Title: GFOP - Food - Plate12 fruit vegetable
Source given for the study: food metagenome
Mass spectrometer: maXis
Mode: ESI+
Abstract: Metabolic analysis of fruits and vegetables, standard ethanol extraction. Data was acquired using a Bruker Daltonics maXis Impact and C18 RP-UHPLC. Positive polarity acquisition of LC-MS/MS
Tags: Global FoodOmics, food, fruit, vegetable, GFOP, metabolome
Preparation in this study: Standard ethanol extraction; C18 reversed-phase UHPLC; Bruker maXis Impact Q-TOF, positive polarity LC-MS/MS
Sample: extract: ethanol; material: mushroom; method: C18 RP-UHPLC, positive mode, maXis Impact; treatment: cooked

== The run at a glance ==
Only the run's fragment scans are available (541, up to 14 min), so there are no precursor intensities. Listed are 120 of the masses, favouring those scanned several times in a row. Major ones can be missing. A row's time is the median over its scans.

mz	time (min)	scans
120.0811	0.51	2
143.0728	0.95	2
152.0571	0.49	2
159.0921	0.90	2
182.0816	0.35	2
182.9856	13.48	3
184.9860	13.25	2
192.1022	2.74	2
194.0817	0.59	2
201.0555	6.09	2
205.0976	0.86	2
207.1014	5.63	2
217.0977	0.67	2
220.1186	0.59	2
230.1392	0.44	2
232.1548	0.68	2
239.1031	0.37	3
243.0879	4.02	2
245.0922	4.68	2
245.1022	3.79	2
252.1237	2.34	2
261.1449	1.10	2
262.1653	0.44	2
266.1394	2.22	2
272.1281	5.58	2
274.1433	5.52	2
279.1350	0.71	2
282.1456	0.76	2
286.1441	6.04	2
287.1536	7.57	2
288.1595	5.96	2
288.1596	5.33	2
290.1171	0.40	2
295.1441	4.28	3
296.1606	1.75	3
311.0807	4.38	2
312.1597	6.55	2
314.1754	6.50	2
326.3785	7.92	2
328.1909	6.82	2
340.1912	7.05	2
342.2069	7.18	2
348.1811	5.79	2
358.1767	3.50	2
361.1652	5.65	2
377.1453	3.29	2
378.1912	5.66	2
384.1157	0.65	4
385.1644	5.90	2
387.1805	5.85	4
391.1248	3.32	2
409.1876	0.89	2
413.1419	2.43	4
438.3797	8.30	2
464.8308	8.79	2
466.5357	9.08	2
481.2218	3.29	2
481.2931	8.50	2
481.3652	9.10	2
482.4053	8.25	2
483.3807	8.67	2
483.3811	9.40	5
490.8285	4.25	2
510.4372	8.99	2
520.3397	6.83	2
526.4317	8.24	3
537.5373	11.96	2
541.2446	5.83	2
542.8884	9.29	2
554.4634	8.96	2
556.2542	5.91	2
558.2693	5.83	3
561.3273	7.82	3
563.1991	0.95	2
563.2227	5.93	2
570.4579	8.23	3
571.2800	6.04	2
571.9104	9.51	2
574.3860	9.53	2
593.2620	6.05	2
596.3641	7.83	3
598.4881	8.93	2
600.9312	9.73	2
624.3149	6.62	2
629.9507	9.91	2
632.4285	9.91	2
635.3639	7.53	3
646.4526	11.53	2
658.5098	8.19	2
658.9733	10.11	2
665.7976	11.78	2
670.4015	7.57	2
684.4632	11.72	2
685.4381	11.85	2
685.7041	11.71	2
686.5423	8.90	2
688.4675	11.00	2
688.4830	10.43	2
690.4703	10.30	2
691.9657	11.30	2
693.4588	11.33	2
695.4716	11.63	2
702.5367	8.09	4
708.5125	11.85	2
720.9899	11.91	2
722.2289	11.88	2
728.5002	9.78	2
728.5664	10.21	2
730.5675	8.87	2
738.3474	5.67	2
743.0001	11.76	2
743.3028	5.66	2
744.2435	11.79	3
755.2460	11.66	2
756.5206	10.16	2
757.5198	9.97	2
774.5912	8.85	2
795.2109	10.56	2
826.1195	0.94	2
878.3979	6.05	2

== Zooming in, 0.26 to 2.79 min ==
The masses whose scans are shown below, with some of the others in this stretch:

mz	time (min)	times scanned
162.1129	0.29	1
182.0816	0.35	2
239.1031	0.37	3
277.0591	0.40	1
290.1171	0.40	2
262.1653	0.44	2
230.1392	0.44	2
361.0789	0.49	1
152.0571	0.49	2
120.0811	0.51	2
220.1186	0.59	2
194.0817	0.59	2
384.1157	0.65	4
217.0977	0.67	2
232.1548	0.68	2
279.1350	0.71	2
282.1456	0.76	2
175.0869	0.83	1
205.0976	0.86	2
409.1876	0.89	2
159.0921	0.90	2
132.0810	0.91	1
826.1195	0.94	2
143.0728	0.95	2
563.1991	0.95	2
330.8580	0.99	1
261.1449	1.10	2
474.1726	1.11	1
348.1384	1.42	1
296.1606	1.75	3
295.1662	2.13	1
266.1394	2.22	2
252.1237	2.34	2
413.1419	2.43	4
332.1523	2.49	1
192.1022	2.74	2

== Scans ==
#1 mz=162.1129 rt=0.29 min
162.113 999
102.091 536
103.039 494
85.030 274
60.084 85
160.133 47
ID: Ion formula C7H16NO3+; adduct and structure open.
Fragment ions: 102.091: C5H12NO+ loss of C2H4O2 | 103.039: C4H7O3+ loss of C3H9N | 162.113: C7H16NO3+ (precursor)

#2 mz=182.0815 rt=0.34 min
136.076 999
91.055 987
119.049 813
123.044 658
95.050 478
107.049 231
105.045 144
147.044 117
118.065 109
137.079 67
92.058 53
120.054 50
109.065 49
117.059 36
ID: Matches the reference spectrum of Tyrosine. Formula C9H11NO3, ion [M+H]+, structure c1cc(O)ccc1CC(N)C(=O)O.
Fragment ions: 91.055: C7H7+ benzyl/tropylium | 95.050: C6H7O+ from *c1ccc(O)cc1 | 107.049: C7H7O+ hydroxybenzyl | 109.065: C7H9O+ from *Cc1ccc(O)cc1 | 118.065: C8H8N+ loss of CH2O2 + H2O | 119.049: C8H7O+ loss of CH5NO2 | 123.044: C7H7O2+ loss of C2H5NO | 136.076: C8H10NO+ tyrosine immonium | 147.044: C9H7O2+ loss of H2O + NH3

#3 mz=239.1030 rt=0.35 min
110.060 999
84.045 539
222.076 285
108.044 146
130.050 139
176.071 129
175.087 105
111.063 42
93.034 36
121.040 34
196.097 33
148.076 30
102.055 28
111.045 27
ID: [M+H]+ of C11H14N2O4; a weak lead is gamma-Glutaminyl-4-hydroxybenzene, NC(CCC(=O)Nc1ccc(O)cc1)C(=O)O or something close to it.
Fragment ions: 84.045: C4H6NO+ | 108.044: C6H6NO+ | 110.060: C6H8NO+ | 130.050: C5H8NO3+ | 175.087: C10H11N2O+ loss of CH2O2 + H2O | 176.071: C10H10NO2+ loss of CH5NO2 | 222.076: C11H12NO4+ loss of NH3
Possible structures for C11H14N2O4 [M+H]+ (probability): 0.42 gamma-Glutaminyl-4-hydroxybenzene, NC(CCC(=O)Nc1ccc(O)cc1)C(=O)O | 0.07 2-amino-5-(2-hydroxyanilino)-5-oxopentanoic acid, NC(CCC(=O)Nc1ccccc1O)C(=O)O | 0.51 something else

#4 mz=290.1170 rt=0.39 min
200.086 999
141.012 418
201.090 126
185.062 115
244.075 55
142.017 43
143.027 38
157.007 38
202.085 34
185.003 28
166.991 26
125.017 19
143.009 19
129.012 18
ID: Candidate ion formulas, none certain: C11H20N3O4S+, score 0.35.

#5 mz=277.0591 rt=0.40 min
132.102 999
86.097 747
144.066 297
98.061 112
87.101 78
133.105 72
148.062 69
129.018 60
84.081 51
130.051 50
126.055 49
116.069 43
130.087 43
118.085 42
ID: Appears at about the same time as scan 3, and the two masses fit one molecule, C11H14N2O4, as [M+H]+ there and [M+K]+ here. The ion is then C11H14KN2O4+.

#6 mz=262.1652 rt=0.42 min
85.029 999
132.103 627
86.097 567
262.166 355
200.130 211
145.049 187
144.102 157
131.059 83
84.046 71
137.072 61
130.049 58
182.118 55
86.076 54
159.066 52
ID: Level 3: CAR 5:0;O | C12H23NO5 | [M+H]+.
Fragment ions: 85.029: C4H5O2+ | 86.097: C5H12N+ | 130.049: C5H8NO3+ | 132.103: C6H14NO2+ | 144.102: C7H14NO2+ | 145.049: C6H9O4+ | 159.066: C7H11O4+ | 182.118: C10H16NO2+ | 200.130: C10H18NO3+ loss of C2H6O2 | 262.166: C12H24NO5+ (precursor)

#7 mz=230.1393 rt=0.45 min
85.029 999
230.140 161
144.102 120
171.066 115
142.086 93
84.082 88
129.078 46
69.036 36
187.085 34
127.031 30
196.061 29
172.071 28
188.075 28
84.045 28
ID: acylcarnitine; CAR 4:1; C11H19NO4; [M+H]+.
Fragment ions: 84.082: C5H10N+ | 85.029: C4H5O2+ | 142.086: C7H12NO2+ loss of C4H8O2 | 144.102: C7H14NO2+ loss of C4H6O2 | 171.066: C8H11O4+ loss of C3H9N | 230.140: C11H20NO4+ (precursor)

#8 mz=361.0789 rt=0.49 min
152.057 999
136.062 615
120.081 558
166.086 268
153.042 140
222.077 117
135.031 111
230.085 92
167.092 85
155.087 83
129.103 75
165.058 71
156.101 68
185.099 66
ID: Fragments with one fitting formula: 155.087 C12H11+, 129.103 C6H13N2O+, 120.081 C8H10N+. Possible markers: 120.081 (phenylalanine immonium).

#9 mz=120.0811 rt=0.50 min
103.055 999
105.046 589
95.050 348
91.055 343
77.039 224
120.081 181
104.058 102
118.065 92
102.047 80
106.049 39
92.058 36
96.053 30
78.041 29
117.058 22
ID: Ion formula C8H10N+; adduct and structure open.
Fragment ions: 77.039: C6H5+ loss of C2H5N | 91.055: C7H7+ loss of CH3N | 103.055: C8H7+ loss of NH3 | 120.081: C8H10N+ (precursor)

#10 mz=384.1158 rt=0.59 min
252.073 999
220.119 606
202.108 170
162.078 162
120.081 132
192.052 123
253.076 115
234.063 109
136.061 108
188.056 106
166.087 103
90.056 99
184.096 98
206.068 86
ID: Tentative: S-N6-succinyladenosine (C14H17N5O8, [M+H]+), O=C(O)CC(Nc1ncnc2c1ncn2C1OC(CO)C(O)C1O)C(=O)O, or a close isomer.
Fragment ions: 162.078: C7H8N5+ | 192.052: C7H6N5O2+ | 206.068: C8H8N5O2+ | 234.063: C9H8N5O3+ | 252.073: C9H10N5O4+

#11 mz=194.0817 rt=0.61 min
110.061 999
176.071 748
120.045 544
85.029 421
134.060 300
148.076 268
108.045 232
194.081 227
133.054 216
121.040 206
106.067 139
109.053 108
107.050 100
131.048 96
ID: Ion C10H12NO3+, likely [M+H]+ of C10H11NO3; structure open.
Fragment ions: 85.029: C4H5O2+ | 107.050: C7H7O+ loss of C3H5NO2 | 108.045: C6H6NO+ loss of C4H6O2 | 109.053: C6H7NO+• | 110.061: C6H8NO+ loss of C4H4O2 | 120.045: C7H6NO+ loss of C3H6O2 | 131.048: C9H7O+ loss of CH5NO2 | 134.060: C8H8NO+ loss of C2H4O2 | 148.076: C9H10NO+ loss of CH2O2 | 176.071: C10H10NO2+ loss of H2O | 194.081: C10H12NO3+ (precursor)

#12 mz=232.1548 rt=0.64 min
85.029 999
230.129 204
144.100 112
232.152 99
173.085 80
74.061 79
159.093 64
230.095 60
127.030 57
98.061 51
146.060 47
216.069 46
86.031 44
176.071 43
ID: Tentative composition C11H22NO4+. The call may need more than this one scan.
Fragment ions: 85.029: C4H5O2+ | 98.061: C5H8NO+ | 232.152: C11H22NO4+ (precursor)

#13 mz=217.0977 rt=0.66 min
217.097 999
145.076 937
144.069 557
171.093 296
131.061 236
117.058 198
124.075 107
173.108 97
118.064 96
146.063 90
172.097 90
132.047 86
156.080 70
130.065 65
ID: Ion formula C12H13N2O2+; adduct and structure open.
Fragment ions: 117.058: C8H7N+• | 118.064: C8H8N+ loss of C4H5NO2 | 124.075: C7H10NO+ loss of C5H3NO | 130.065: C9H8N+ loss of C3H5NO2 | 131.061: C8H7N2+ loss of C4H6O2 | 144.069: C9H8N2+• | 145.076: C9H9N2+ loss of C3H4O2 | 156.080: C11H10N+ loss of CH3NO2 | 173.108: C11H13N2+ loss of CO2 | 217.097: C12H13N2O2+ (precursor)

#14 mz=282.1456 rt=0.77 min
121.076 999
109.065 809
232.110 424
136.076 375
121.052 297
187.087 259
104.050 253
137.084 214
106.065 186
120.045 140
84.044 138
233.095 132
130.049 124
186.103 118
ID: Fragments with one fitting formula: 130.049 C5H8NO3+, 121.076 C7H9N2+, 106.065 C7H8N+, 104.050 C7H6N+, 84.044 C4H6NO+. Candidate ion formulas, none certain: C13H20N3O4+, score 0.42.

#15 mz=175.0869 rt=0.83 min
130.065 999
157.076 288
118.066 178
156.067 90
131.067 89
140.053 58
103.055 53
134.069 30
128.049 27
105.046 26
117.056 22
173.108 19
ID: Ion C10H11N2O+, likely [M+H]+ of C10H10N2O; structure open.
Fragment ions: 103.055: C8H7+ loss of C2H4N2O | 118.066: C8H8N+ loss of C2H3NO | 130.065: C9H8N+ loss of CH3NO | 157.076: C10H9N2+ loss of H2O
Possible structures for C10H10N2O [M+H]+ (probability): 0.17 2-amino-1-(1H-indol-3-yl)ethanone, NCC(=O)c1c[nH]c2ccccc12 | 0.83 something else

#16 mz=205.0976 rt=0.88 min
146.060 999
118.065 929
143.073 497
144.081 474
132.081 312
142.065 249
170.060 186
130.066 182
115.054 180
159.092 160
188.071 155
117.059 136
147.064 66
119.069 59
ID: Tryptophan, C11H12N2O2, [M+H]+, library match (level 2). SMILES NC(Cc1c[nH]c2ccccc12)C(=O)O.
Fragment ions: 115.054: C9H7+ loss of C2H6N2O2 | 118.065: C8H8N+ from *c1c[nH]c2ccccc12 | 130.066: C9H8N+ indolylmethyl (quinolinium) | 132.081: C9H10N+ from *Cc1c[nH]c2ccccc12 | 142.065: C10H8N+ loss of CH5NO2 | 143.073: C10H9N+• | 144.081: C10H10N+ loss of CH3NO2 | 146.060: C9H8NO+ loss of C2H5NO | 159.092: C10H11N2+ tryptophan immonium | 170.060: C11H8NO+ loss of H2O + NH3 | 188.071: C11H10NO2+ loss of NH3

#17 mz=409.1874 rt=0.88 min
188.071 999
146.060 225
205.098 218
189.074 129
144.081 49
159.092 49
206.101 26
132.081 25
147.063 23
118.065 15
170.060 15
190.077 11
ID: Appears at about the same time as scan 16, and the two masses fit one molecule, C11H12N2O2, as [M+H]+ there and [2M+H]+ here. That would make the ion C22H25N4O4+.
Fragment ions: 144.081: C10H10N+ | 146.060: C9H8NO+ | 159.092: C10H11N2+ | 188.071: C11H10NO2+ | 205.098: C11H13N2O2+

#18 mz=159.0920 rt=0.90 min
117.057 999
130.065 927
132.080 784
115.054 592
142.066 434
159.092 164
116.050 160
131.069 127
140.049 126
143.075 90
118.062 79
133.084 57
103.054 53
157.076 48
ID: Ion C10H11N2+, likely [M+H]+ of C10H10N2; structure open. Likely class: Indoles and derivatives.
Fragment ions: 103.054: C8H7+ loss of C2H4N2 | 115.054: C9H7+ loss of CH4N2 | 116.050: C8H6N+ loss of C2H5N | 117.057: C8H7N+• | 130.065: C9H8N+ loss of CH3N | 132.080: C9H10N+ loss of HCN | 142.066: C10H8N+ loss of NH3 | 159.092: C10H11N2+ (precursor)
Possible structures for C10H10N2 [M+H]+ (probability): 0.39 1,2,3,4-tetrahydropyrrolo[2,3-b]indole, c1ccc2c3c([nH]c2c1)NCC3 | 0.10 3-(aziridin-2-yl)-1H-indole, c1ccc2c(C3CN3)c[nH]c2c1 | 0.06 2-(1H-indol-3-yl)ethanimine, N=CCc1c[nH]c2ccccc12 | 0.45 something else

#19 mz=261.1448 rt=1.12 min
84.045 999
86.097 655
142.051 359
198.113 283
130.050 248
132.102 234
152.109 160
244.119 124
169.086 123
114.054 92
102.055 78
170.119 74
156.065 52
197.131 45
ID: gamma-Glutamylleucine, CC(C)CC(NC(=O)CCC(N)C(=O)O)C(=O)O or a close isomer (C11H20N2O5, [M+H]+).
Fragment ions: 84.045: C4H6NO+ | 86.097: C5H12N+ | 102.055: C4H8NO2+ | 130.050: C5H8NO3+ | 132.102: C6H14NO2+ | 142.051: C6H8NO3+ | 156.065: C7H10NO3+ | 169.086: C9H13O3+ loss of C2H8N2O2 | 170.119: C9H16NO2+ loss of C2H5NO3 | 198.113: C10H16NO3+ loss of CH5NO2 | 244.119: C11H18NO5+ loss of NH3
Possible structures for C11H20N2O5 [M+H]+ (probability): 0.48 gamma-Glutamylleucine, CC(C)CC(NC(=O)CCC(N)C(=O)O)C(=O)O | 0.05 gamma-Glu-Ile, CCC(C)C(NC(=O)CCC(N)C(=O)O)C(=O)O | 0.04 CC(C)CC(NC(CCC(N)=O)C(=O)O)C(=O)O | 0.03 Glu-Leu, CC(C)CC(NC(=O)C(N)CCC(=O)O)C(=O)O | 0.40 something else

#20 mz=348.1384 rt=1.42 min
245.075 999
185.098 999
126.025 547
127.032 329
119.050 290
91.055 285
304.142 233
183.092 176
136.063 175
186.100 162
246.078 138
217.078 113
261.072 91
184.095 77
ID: Candidate ion formulas, none certain: C17H22N3O3S+, score 0.68. The first would be C17H21N3O3S as [M+H]+. If C17H22N3O3S+: fragments: 245.075 C13H13N2OS+, 183.092 C12H11N2+, 127.032 C5H7N2S+, 119.050 C8H7O+, 91.055 C7H7+.

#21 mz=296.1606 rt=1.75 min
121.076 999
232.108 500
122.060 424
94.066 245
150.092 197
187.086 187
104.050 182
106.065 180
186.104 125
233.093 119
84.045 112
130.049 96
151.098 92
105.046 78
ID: Fragments with one fitting formula: 121.076 C7H9N2+, 106.065 C7H8N+, 104.050 C7H6N+, 94.066 C6H8N+, 84.045 C4H6NO+. Candidate ion formulas, none certain: C14H22N3O4+, score 0.49.

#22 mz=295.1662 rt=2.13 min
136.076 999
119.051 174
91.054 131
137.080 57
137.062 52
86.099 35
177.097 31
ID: H-Tyr-Leu-OH, CC(C)CC(NC(=O)C(N)Cc1ccc(O)cc1)C(=O)O or a close isomer (C15H22N2O4, [M+H]+).
Fragment ions: 91.054: C7H7+ | 136.076: C8H10NO+
Possible structures for C15H22N2O4 [M+H]+ (probability): 0.30 H-Tyr-Leu-OH, CC(C)CC(NC(=O)C(N)Cc1ccc(O)cc1)C(=O)O | 0.09 H-Tyr-Ile-OH, CCC(C)C(NC(=O)C(N)Cc1ccc(O)cc1)C(=O)O | 0.61 something else

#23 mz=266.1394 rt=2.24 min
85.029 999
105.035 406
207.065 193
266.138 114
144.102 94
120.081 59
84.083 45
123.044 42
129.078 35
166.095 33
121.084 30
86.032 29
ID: Ion formula C14H20NO4+; adduct and structure open.
Fragment ions: 85.029: C4H5O2+ | 105.035: C7H5O+ | 120.081: C8H10N+ | 123.044: C7H7O2+ | 144.102: C7H14NO2+ | 207.065: C11H11O4+ loss of C3H9N | 266.138: C14H20NO4+ (precursor)

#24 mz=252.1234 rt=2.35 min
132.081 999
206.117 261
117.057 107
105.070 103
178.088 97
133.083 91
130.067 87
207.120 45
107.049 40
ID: Ion C13H18NO4+, likely [M+H]+ of C13H17NO4; structure open.
Fragment ions: 105.070: C8H9+ | 117.057: C8H7N+• | 132.081: C9H10N+
Possible structures for C13H17NO4 [M+H]+ (probability): 0.21 2-[(2-ethoxy-2-oxoethyl)amino]-3-phenylpropanoic acid, CCOC(=O)CNC(Cc1ccccc1)C(=O)O | 0.79 something else

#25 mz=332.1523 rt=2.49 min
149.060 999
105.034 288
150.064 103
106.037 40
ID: [M+NH4]+ of C18H18O5; probably Diethylene glycol dibenzoate, O=C(OCCOCCOC(=O)c1ccccc1)c1ccccc1 or a near isomer.
Fragment ions: 105.034: C7H5O+ | 149.060: C9H9O2+
Possible structures for C18H18O5 [M+NH4]+ (probability): 0.49 Diethylene glycol dibenzoate, O=C(OCCOCCOC(=O)c1ccccc1)c1ccccc1 | 0.51 something else

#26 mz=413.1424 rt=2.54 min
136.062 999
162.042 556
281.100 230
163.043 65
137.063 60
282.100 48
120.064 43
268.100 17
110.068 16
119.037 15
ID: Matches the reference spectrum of N6-Threonylcarbamoyladenosine. Formula C15H20N6O8, ion [M+H]+, structure CC(O)C(NC(=O)Nc1ncnc2c1ncn2C1OC(CO)C(O)C1O)C(=O)O.
Fragment ions: 136.062: C5H6N5+ protonated adenine | 162.042: C6H4N5O+ | 281.100: C10H13N6O4+ from *n1cnc2c(NC(=O)NC(C(=O)O)C(C)O)ncnc21 | 282.100: C14H12N5O2+

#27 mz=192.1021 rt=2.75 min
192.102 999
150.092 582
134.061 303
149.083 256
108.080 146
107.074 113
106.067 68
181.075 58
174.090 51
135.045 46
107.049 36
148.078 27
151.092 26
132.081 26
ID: Ion formula C11H14NO2+; adduct and structure open. Likely class: Pyridines and derivatives.
Fragment ions: 107.049: C7H7O+ loss of C4H7NO | 107.074: C7H9N+• | 108.080: C7H10N+ loss of C4H4O2 | 132.081: C9H10N+ loss of C2H4O2 | 134.061: C8H8NO+ loss of C3H6O | 135.045: C8H7O2+ loss of C3H7N | 149.083: C9H11NO+• | 150.092: C9H12NO+ loss of C2H2O | 192.102: C11H14NO2+ (precursor)

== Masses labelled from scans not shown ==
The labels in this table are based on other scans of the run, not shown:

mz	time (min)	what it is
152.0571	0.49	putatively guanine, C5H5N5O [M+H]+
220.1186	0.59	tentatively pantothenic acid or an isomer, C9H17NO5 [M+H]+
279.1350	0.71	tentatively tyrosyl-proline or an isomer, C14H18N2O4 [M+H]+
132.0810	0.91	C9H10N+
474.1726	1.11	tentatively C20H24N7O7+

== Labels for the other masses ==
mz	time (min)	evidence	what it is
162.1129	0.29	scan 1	C7H16NO3+
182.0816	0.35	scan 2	putatively Tyrosine, C9H11NO3 [M+H]+
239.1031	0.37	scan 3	tentatively gamma-Glutaminyl-4-hydroxybenzene or an isomer, C11H14N2O4 [M+H]+
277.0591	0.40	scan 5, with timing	probably [M+K]+ of the molecule that gives 239.1031 (tentatively gamma-Glutaminyl-4-hydroxybenzene or an isomer)
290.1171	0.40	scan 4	unassigned
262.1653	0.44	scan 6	CAR 5:0;O, C12H23NO5 [M+H]+
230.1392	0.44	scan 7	CAR 4:1, C11H19NO4 [M+H]+
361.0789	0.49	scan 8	unassigned
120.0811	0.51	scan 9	C8H10N+
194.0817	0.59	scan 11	probably C10H11NO3 [M+H]+
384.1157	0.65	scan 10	tentatively S-N6-succinyladenosine or an isomer, C14H17N5O8 [M+H]+
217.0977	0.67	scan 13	C12H13N2O2+
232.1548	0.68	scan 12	tentatively C11H22NO4+
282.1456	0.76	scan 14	unassigned
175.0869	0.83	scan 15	probably C10H10N2O [M+H]+
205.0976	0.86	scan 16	putatively Tryptophan, C11H12N2O2 [M+H]+
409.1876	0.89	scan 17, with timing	probably [2M+H]+ of the molecule that gives 205.0976 (putatively Tryptophan)
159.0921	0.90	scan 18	probably C10H10N2 [M+H]+
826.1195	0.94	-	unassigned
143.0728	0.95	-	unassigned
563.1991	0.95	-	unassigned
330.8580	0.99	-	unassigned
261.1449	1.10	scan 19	gamma-Glutamylleucine or an isomer, C11H20N2O5 [M+H]+
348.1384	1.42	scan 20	unassigned
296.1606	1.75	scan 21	unassigned
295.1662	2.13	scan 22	H-Tyr-Leu-OH or an isomer, C15H22N2O4 [M+H]+
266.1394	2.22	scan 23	C14H20NO4+
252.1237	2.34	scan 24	probably C13H17NO4 [M+H]+
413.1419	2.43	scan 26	putatively N6-Threonylcarbamoyladenosine, C15H20N6O8 [M+H]+
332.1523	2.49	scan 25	likely Diethylene glycol dibenzoate or an isomer, C18H18O5 [M+NH4]+, usually a lab contaminant
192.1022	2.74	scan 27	C11H14NO2+

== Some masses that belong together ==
- At 0.37 min, 2 masses probably come from one molecule, tentatively gamma-Glutaminyl-4-hydroxybenzene or an isomer (C11H14N2O4): 239.1031 [M+H]+ and 277.0591 [M+K]+.
- At 0.86 min, 2 masses probably come from one molecule, putatively Tryptophan (C11H12N2O2): 205.0976 [M+H]+ and 409.1876 [2M+H]+.